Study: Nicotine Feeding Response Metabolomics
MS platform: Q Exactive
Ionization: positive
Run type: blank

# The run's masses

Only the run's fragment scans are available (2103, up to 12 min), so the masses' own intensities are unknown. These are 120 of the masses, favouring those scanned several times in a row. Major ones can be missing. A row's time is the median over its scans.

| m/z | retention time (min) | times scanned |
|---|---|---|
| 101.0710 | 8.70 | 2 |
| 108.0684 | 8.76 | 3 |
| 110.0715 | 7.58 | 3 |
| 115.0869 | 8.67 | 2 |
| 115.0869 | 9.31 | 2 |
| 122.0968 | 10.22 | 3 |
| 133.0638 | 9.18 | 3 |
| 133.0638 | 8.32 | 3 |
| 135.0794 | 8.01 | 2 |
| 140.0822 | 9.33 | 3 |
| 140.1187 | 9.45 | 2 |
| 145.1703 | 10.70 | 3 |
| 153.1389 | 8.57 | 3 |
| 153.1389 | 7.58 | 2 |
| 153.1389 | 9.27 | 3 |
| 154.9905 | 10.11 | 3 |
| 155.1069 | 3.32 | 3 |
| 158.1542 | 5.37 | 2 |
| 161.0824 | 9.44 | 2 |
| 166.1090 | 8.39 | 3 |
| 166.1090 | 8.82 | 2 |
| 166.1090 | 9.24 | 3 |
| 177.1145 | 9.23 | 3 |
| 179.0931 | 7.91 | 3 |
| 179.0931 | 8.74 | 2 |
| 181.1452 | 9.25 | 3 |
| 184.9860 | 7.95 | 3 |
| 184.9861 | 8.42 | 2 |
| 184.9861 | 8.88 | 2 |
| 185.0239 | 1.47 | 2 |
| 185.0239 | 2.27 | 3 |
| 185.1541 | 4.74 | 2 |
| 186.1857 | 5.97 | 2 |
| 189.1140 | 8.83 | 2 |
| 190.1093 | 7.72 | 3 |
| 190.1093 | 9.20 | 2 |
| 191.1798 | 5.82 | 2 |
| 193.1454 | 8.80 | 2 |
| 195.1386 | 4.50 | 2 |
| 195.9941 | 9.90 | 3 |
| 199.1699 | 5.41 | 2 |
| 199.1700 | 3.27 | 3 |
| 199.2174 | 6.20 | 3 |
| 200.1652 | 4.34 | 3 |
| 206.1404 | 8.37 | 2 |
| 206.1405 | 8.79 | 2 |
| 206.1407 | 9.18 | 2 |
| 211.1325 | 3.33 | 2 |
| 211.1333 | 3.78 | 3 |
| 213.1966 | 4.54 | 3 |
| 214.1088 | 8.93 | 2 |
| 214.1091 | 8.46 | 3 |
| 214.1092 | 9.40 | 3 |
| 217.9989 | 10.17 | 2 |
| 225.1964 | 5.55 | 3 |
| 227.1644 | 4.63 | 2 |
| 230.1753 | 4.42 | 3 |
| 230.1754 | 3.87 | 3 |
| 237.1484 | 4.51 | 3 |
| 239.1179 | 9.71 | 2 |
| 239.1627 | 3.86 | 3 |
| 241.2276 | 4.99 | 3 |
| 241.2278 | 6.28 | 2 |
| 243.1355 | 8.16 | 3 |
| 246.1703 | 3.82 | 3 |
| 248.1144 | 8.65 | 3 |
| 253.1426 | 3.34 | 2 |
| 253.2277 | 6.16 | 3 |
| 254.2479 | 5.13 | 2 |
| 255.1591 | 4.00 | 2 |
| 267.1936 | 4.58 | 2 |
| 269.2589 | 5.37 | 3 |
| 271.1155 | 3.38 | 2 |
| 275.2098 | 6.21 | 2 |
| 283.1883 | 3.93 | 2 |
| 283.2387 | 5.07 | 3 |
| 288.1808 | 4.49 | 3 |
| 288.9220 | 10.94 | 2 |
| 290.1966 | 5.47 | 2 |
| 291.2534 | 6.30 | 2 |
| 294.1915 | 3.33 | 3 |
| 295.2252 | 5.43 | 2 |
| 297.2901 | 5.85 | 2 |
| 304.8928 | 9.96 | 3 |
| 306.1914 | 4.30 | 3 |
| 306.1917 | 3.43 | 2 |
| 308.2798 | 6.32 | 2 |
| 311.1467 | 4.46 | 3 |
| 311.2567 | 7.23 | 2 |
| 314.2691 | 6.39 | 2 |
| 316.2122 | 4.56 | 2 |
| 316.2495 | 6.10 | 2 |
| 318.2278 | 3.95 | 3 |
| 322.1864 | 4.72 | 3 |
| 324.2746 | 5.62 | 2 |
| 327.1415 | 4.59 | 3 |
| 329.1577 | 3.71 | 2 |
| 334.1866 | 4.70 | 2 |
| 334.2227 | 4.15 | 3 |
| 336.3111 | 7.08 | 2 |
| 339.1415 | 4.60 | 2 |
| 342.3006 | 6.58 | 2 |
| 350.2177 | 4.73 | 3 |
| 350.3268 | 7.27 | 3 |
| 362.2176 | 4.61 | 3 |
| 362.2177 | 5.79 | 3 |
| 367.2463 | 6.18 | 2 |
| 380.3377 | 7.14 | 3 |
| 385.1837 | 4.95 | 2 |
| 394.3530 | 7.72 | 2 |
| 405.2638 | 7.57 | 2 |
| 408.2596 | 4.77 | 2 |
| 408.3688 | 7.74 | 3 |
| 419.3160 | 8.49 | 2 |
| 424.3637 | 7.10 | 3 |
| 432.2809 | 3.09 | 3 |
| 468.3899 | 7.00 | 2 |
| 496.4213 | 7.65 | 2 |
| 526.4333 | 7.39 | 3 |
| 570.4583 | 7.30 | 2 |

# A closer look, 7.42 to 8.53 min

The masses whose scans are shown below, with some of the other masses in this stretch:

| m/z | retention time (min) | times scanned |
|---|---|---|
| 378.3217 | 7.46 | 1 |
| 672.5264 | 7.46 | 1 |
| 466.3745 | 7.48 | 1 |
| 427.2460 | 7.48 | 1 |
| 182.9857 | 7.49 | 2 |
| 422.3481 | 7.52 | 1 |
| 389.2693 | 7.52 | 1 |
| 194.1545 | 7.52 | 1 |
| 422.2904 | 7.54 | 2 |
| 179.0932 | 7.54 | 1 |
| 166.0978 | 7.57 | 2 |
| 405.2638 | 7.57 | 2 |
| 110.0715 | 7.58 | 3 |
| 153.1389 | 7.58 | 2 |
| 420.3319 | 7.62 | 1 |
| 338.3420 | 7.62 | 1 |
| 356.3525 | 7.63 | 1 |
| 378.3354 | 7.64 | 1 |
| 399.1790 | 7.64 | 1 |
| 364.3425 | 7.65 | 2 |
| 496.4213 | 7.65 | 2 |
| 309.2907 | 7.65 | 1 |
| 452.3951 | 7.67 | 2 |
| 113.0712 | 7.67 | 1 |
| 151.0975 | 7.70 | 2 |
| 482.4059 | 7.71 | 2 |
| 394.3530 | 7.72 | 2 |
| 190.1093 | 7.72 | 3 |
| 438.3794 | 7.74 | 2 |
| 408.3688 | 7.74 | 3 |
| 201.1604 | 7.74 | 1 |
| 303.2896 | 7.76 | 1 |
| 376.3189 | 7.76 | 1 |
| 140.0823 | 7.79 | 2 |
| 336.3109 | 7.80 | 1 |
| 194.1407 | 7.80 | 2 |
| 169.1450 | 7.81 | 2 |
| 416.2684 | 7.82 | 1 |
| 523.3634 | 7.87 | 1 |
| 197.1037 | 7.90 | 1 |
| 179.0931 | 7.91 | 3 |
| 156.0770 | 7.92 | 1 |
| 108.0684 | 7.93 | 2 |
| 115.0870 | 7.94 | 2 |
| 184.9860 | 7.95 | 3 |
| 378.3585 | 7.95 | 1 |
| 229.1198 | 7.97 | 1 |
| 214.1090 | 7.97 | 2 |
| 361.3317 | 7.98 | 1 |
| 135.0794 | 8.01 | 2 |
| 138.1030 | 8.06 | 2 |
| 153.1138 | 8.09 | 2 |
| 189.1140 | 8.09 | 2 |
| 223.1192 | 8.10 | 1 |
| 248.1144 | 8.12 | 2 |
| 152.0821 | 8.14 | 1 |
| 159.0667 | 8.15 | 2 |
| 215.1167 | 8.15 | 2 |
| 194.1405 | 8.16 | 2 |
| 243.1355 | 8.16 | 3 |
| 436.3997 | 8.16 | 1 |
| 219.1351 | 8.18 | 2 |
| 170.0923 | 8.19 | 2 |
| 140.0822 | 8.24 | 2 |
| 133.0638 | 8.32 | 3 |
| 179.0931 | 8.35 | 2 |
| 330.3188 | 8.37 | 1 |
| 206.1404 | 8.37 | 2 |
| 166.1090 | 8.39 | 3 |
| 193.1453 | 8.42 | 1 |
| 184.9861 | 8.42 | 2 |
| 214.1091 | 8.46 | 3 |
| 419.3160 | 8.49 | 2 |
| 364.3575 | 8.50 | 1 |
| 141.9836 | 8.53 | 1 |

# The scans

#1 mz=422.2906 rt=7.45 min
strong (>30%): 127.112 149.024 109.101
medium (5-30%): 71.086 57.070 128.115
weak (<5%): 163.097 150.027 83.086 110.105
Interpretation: C24H40NO5+; most likely C24H36O5 as [M+NH4]+. No structure assigned.
Possible structures for C24H36O5 [M+NH4]+ (probability): 11% CCCCC(CC)COC(=O)c1ccccc1C(=O)OCC(CC)CCC(C)=O (in silico) | 89% not listed

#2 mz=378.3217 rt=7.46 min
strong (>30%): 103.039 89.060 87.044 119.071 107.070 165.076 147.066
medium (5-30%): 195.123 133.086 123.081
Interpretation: Tentative composition C20H44NO5+. This spectrum alone may not be enough to confirm it.

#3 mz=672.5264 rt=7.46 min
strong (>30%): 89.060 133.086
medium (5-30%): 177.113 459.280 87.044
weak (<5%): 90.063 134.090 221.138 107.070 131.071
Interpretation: C34H74NO11+; most likely C34H70O11 as [M+NH4]+. No structure assigned. Likely class: Organooxygen compounds.
Possible structures for C34H70O11 [M+NH4]+ (probability): 28% CCCCCCCCCCCCCCOCCOCCOCCOCCOCCOCCOCCOCCOCCOCCO | 5% CCCCCCCCCCCCC(C)OCCOCCOCCOCCOCCOCCOCCOCCOCCOCCO (in silico) | 67% not listed

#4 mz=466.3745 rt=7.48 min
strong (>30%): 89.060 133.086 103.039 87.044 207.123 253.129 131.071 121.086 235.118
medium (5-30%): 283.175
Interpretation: Assigned ions: 103.039 C4H7O3+, 87.044 C4H7O2+. C24H52NO7+; most likely C24H48O7 as [M+NH4]+. No structure assigned.

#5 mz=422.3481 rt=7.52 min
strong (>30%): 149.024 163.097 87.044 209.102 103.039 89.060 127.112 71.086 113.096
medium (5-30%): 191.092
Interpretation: C22H48NO6+; most likely C22H44O6 as [M+NH4]+. No structure assigned.

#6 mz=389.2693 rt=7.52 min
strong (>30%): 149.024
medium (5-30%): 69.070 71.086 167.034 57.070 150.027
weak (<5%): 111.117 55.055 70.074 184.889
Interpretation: Fragment formulas: 149.024 C8H5O3+, 71.086 C5H11+, 69.070 C5H9+. Composition C24H37O4+; not identified further. Likely class: Benzene and substituted derivatives.

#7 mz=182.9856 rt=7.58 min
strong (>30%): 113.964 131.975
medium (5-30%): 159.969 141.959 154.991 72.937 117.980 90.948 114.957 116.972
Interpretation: Likely inorganic or metal-containing ion.

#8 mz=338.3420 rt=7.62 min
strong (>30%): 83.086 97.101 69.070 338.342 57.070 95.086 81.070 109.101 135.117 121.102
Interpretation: Assigned product ions: 97.101 C7H13+, 83.086 C6H11+, 69.070 C5H9+. [M+H]+ of FA 22:1 amide, C22H43NO; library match, given at the level the spectrum supports.

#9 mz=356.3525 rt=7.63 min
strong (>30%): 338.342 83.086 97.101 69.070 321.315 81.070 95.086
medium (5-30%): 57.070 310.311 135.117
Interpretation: Assigned product ions: 338.342 C22H44NO+, 97.101 C7H13+, 83.086 C6H11+. C22H46NO2+; most likely C22H45NO2 as [M+H]+. No structure assigned. Likely class: Fatty Acyls.

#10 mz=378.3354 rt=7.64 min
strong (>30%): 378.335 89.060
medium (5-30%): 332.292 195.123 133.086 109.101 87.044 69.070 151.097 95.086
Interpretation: Comes out with scan 9, and the two masses fit one molecule, C22H45NO2, as [M+H]+ there and [M+Na]+ here. So this ion is probably C22H45NNaO2+.

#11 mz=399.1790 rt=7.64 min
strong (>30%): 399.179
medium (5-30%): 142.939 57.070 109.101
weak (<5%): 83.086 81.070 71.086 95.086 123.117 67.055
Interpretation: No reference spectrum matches. Formula: undetermined. Low-mass fragments fit 109.101 C8H13+, 83.086 C6H11+, 81.070 C6H9+, 71.086 C5H11+, 57.070 C4H9+.

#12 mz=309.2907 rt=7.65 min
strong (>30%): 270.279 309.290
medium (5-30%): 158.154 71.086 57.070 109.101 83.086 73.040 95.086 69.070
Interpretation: Tentative composition C19H37N2O+. Another ion of the same compound would help confirm this.

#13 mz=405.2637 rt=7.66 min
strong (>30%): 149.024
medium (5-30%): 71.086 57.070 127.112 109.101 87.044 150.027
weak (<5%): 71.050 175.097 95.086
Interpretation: This mass peaks at the same time as that of scan 1, and the two masses fit one molecule, C24H36O5, as [M+NH4]+ there and [M+H]+ here. That would make the ion C24H37O5+.

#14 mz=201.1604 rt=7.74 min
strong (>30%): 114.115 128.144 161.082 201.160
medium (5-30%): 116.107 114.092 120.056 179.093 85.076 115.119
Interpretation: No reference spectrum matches. Formula: undetermined. Low-mass fragments fit 128.144 C8H18N+, 116.107 C6H14NO+, 114.092 C6H12NO+, 85.076 C4H9N2+.

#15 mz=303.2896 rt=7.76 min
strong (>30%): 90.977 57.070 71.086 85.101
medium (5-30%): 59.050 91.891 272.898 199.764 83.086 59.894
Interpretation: Composition C18H39O3+; not identified further.

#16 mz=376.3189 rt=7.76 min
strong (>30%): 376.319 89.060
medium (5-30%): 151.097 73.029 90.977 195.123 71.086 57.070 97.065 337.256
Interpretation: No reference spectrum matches. Formula: undetermined. Low-mass fragments fit 151.097 C6H15O4+, 89.060 C4H9O2+, 73.029 C3H5O2+, 71.086 C5H11+, 57.070 C4H9+. Often a marker: 89.060 (polyethylene glycol unit); isomers are possible.

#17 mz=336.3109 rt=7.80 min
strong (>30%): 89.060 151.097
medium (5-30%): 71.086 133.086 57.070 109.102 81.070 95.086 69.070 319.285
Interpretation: Peaks explained: 151.097 C6H15O4+, 71.086 C5H11+. [M+NH4]+ of C18H38O4: Triethylene Glycol Monododecyl Ether, CCCCCCCCCCCCOCCOCCOCCO, or an isomer much like it.
Possible structures for C18H38O4 [M+NH4]+ (probability): 38% Triethylene Glycol Monododecyl Ether, CCCCCCCCCCCCOCCOCCOCCO | 3% 2-[2-[2-(10-methylundecoxy)ethoxy]ethoxy]ethanol, CC(C)CCCCCCCCCOCCOCCOCCO | 59% not listed

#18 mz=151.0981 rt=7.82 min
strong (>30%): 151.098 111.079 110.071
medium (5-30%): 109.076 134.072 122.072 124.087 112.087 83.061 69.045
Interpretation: Fragments: 110.071 C5H8N3+, 109.076 C6H9N2+. Composition C7H11N4+; not identified further.

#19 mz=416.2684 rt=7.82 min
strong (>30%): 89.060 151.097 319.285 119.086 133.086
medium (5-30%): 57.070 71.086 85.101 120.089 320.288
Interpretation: Tentatively 2-[2-(2-dodecoxyethoxy)ethoxy]ethyl hydrogen sulfate, CCCCCCCCCCCCOCCOCCOCCOS(=O)(=O)O or a related isomer (C18H38O7S, [M+NH4]+). Likely class: Organic sulfuric acids and derivatives.

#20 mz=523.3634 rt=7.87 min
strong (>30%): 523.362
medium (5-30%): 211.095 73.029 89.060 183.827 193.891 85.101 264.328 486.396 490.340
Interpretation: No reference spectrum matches. Formula: undetermined. Low-mass fragments fit 89.060 C4H9O2+, 85.101 C6H13+, 73.029 C3H5O2+. Often a marker: 89.060 (polyethylene glycol unit); isomers are possible.

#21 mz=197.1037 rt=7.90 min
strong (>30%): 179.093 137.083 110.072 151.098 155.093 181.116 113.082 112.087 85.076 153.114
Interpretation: Tentative composition C8H13N4O2+.

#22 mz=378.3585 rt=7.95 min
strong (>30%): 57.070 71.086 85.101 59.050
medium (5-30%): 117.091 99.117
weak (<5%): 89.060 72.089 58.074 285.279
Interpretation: Tentatively 1-[1-(1-dodecoxypropan-2-yloxy)propan-2-yloxy]propan-2-ol, CCCCCCCCCCCCOCC(C)OCC(C)OCC(C)O or a related isomer (C21H44O4, [M+NH4]+). Likely class: Organooxygen compounds.

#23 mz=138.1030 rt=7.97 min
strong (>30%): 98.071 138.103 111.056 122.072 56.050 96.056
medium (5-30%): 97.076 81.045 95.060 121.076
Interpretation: Assigned product ions: 122.072 C6H8N3+, 98.071 C4H8N3+, 56.050 C3H6N+. Composition C7H12N3+; not identified further.

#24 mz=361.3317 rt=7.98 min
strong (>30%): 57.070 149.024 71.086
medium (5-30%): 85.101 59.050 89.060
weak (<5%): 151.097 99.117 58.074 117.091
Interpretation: Appears at about the same time as scan 22, and the two masses fit one molecule, C21H44O4, as [M+NH4]+ there and [M+H]+ here. So this ion is probably C21H45O4+.
Possible structures for C21H44O4 [M+H]+ (probability): 52% 1-[1-(1-dodecoxypropan-2-yloxy)propan-2-yloxy]propan-2-ol, CCCCCCCCCCCCOCC(C)OCC(C)OCC(C)O | 8% 2-[2-(2-dodecoxypropoxy)propoxy]propan-1-ol, CCCCCCCCCCCCOC(C)COC(C)COC(C)CO | 40% not listed

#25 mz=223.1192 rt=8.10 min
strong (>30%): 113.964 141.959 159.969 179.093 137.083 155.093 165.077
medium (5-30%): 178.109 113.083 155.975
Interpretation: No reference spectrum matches. Formula: undetermined. Low-mass fragments fit 155.093 C6H11N4O+, 137.083 C6H9N4+, 113.083 C4H9N4+.

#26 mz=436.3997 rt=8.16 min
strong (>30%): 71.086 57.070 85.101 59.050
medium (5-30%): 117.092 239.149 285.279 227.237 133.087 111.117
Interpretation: Fragment formulas: 85.101 C6H13+, 71.086 C5H11+, 57.070 C4H9+. Tentatively CCCCCCCCCCCCOCC(C)OCC(C)OCC(C)OCC(C)O or a related isomer (C24H50O5, [M+NH4]+).

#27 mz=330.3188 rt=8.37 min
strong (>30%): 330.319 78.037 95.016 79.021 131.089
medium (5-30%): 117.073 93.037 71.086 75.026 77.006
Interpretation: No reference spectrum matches. Formula: undetermined. Low-mass fragments fit 71.086 C5H11+.

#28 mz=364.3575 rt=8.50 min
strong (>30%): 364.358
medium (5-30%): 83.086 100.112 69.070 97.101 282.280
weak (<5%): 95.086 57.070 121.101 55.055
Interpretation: C24H46NO+; most likely C24H45NO as [M+H]+. No structure assigned.

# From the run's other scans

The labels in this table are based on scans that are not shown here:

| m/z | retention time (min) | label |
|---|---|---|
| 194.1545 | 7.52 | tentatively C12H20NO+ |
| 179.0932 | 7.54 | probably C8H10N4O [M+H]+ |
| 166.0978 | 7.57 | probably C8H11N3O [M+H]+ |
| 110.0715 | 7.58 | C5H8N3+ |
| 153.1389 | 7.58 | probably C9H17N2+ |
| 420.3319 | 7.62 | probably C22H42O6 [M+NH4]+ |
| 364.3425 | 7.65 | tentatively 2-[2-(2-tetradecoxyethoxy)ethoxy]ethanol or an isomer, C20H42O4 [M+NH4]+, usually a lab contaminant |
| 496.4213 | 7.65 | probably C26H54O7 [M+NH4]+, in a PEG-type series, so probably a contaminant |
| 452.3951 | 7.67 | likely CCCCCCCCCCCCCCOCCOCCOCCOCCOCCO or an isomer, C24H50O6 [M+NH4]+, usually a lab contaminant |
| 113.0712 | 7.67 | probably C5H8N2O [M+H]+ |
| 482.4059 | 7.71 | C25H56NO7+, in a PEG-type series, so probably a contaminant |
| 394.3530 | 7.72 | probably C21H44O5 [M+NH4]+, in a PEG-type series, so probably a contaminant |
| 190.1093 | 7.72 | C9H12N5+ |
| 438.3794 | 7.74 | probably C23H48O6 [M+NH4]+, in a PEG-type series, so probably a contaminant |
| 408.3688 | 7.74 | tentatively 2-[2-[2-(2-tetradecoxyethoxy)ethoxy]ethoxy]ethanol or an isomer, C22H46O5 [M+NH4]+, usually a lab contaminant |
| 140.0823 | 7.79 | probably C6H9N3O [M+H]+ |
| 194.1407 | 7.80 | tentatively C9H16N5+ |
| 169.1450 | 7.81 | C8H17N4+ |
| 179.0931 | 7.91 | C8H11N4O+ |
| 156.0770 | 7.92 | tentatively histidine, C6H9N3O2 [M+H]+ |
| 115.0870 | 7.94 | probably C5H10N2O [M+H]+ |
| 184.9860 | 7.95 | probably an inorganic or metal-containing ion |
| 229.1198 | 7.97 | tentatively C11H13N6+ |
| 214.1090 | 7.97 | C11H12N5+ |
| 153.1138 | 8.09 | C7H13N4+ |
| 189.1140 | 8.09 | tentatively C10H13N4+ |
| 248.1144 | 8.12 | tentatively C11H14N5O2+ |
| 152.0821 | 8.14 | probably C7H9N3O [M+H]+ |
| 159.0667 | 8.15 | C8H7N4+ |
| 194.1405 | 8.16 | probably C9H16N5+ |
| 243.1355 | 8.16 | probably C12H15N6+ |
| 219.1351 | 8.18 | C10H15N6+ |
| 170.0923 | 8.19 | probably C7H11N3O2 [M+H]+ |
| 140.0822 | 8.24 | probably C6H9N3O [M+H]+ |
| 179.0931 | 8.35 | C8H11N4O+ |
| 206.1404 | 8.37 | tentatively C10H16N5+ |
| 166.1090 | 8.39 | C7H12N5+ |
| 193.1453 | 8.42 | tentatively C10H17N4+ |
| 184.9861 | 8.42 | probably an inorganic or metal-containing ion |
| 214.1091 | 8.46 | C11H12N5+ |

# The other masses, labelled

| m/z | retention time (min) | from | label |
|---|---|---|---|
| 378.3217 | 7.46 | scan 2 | tentatively C20H44NO5+ |
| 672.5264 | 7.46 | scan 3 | probably C34H70O11 [M+NH4]+, in a PEG-type series, so probably a contaminant |
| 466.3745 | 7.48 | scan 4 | probably C24H48O7 [M+NH4]+ |
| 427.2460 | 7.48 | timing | probably [M+Na]+ of the molecule that gives 422.2904 (C24H36O5) |
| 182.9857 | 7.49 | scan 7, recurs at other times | probably an inorganic or metal-containing ion (perhaps background, or a peak's tail) |
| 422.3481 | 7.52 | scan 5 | probably C22H44O6 [M+NH4]+ |
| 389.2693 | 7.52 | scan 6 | C24H37O4+ |
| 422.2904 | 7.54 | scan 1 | probably C24H36O5 [M+NH4]+ |
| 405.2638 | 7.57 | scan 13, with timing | probably [M+H]+ of the molecule that gives 422.2904 (C24H36O5) |
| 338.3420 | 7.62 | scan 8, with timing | putatively FA 22:1 amide, C22H43NO [M+H]+, usually a lab contaminant, though it may just be [M+H-H2O]+ of the molecule that gives 356.3525 (C22H45NO2) |
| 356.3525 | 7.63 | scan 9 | probably C22H45NO2 [M+H]+ |
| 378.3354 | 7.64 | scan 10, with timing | probably [M+Na]+ of the molecule that gives 356.3525 (C22H45NO2) |
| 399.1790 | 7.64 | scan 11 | not assigned |
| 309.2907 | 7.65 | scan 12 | tentatively C19H37N2O+ |
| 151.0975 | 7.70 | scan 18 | C7H11N4+ |
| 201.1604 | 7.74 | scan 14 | not assigned |
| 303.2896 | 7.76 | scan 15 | C18H39O3+ |
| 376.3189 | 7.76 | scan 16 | not assigned |
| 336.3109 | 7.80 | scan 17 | Triethylene Glycol Monododecyl Ether or an isomer, C18H38O4 [M+NH4]+, usually a lab contaminant |
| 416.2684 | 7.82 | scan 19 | tentatively 2-[2-(2-dodecoxyethoxy)ethoxy]ethyl hydrogen sulfate or an isomer, C18H38O7S [M+NH4]+, usually a lab contaminant |
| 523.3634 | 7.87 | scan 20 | not assigned |
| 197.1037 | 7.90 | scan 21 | tentatively C8H13N4O2+ |
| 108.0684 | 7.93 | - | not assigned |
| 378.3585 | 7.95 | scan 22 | tentatively 1-[1-(1-dodecoxypropan-2-yloxy)propan-2-yloxy]propan-2-ol or an isomer, C21H44O4 [M+NH4]+, usually a lab contaminant |
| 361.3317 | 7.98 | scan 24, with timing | probably [M+H]+ of the molecule that gives 378.3585 (C21H44O4), usually a lab contaminant |
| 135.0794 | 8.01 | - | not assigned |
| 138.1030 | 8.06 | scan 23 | C7H12N3+ |
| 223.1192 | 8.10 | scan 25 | not assigned |
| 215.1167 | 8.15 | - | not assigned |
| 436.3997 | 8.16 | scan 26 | tentatively CCCCCCCCCCCCOCC(C)OCC(C)OCC(C)OCC(C)O or an isomer, C24H50O5 [M+NH4]+, usually a lab contaminant |
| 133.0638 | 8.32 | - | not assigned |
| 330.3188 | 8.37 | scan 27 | not assigned |
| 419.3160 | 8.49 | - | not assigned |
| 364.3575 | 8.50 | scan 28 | probably C24H45NO [M+H]+ |
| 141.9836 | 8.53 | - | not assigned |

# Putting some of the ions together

- At 7.54 min, 3 masses probably come from one molecule, C24H36O5: 422.2904 [M+NH4]+, 405.2638 [M+H]+ and 427.2460 [M+Na]+.
- At 7.63 min, 2 masses probably come from one molecule, C22H45NO2: 356.3525 [M+H]+ and 378.3354 [M+Na]+.
- At 7.95 min, 2 masses probably come from one molecule, tentatively 1-[1-(1-dodecoxypropan-2-yloxy)propan-2-yloxy]propan-2-ol or an isomer (C21H44O4), usually a lab contaminant: 378.3585 [M+NH4]+ and 361.3317 [M+H]+.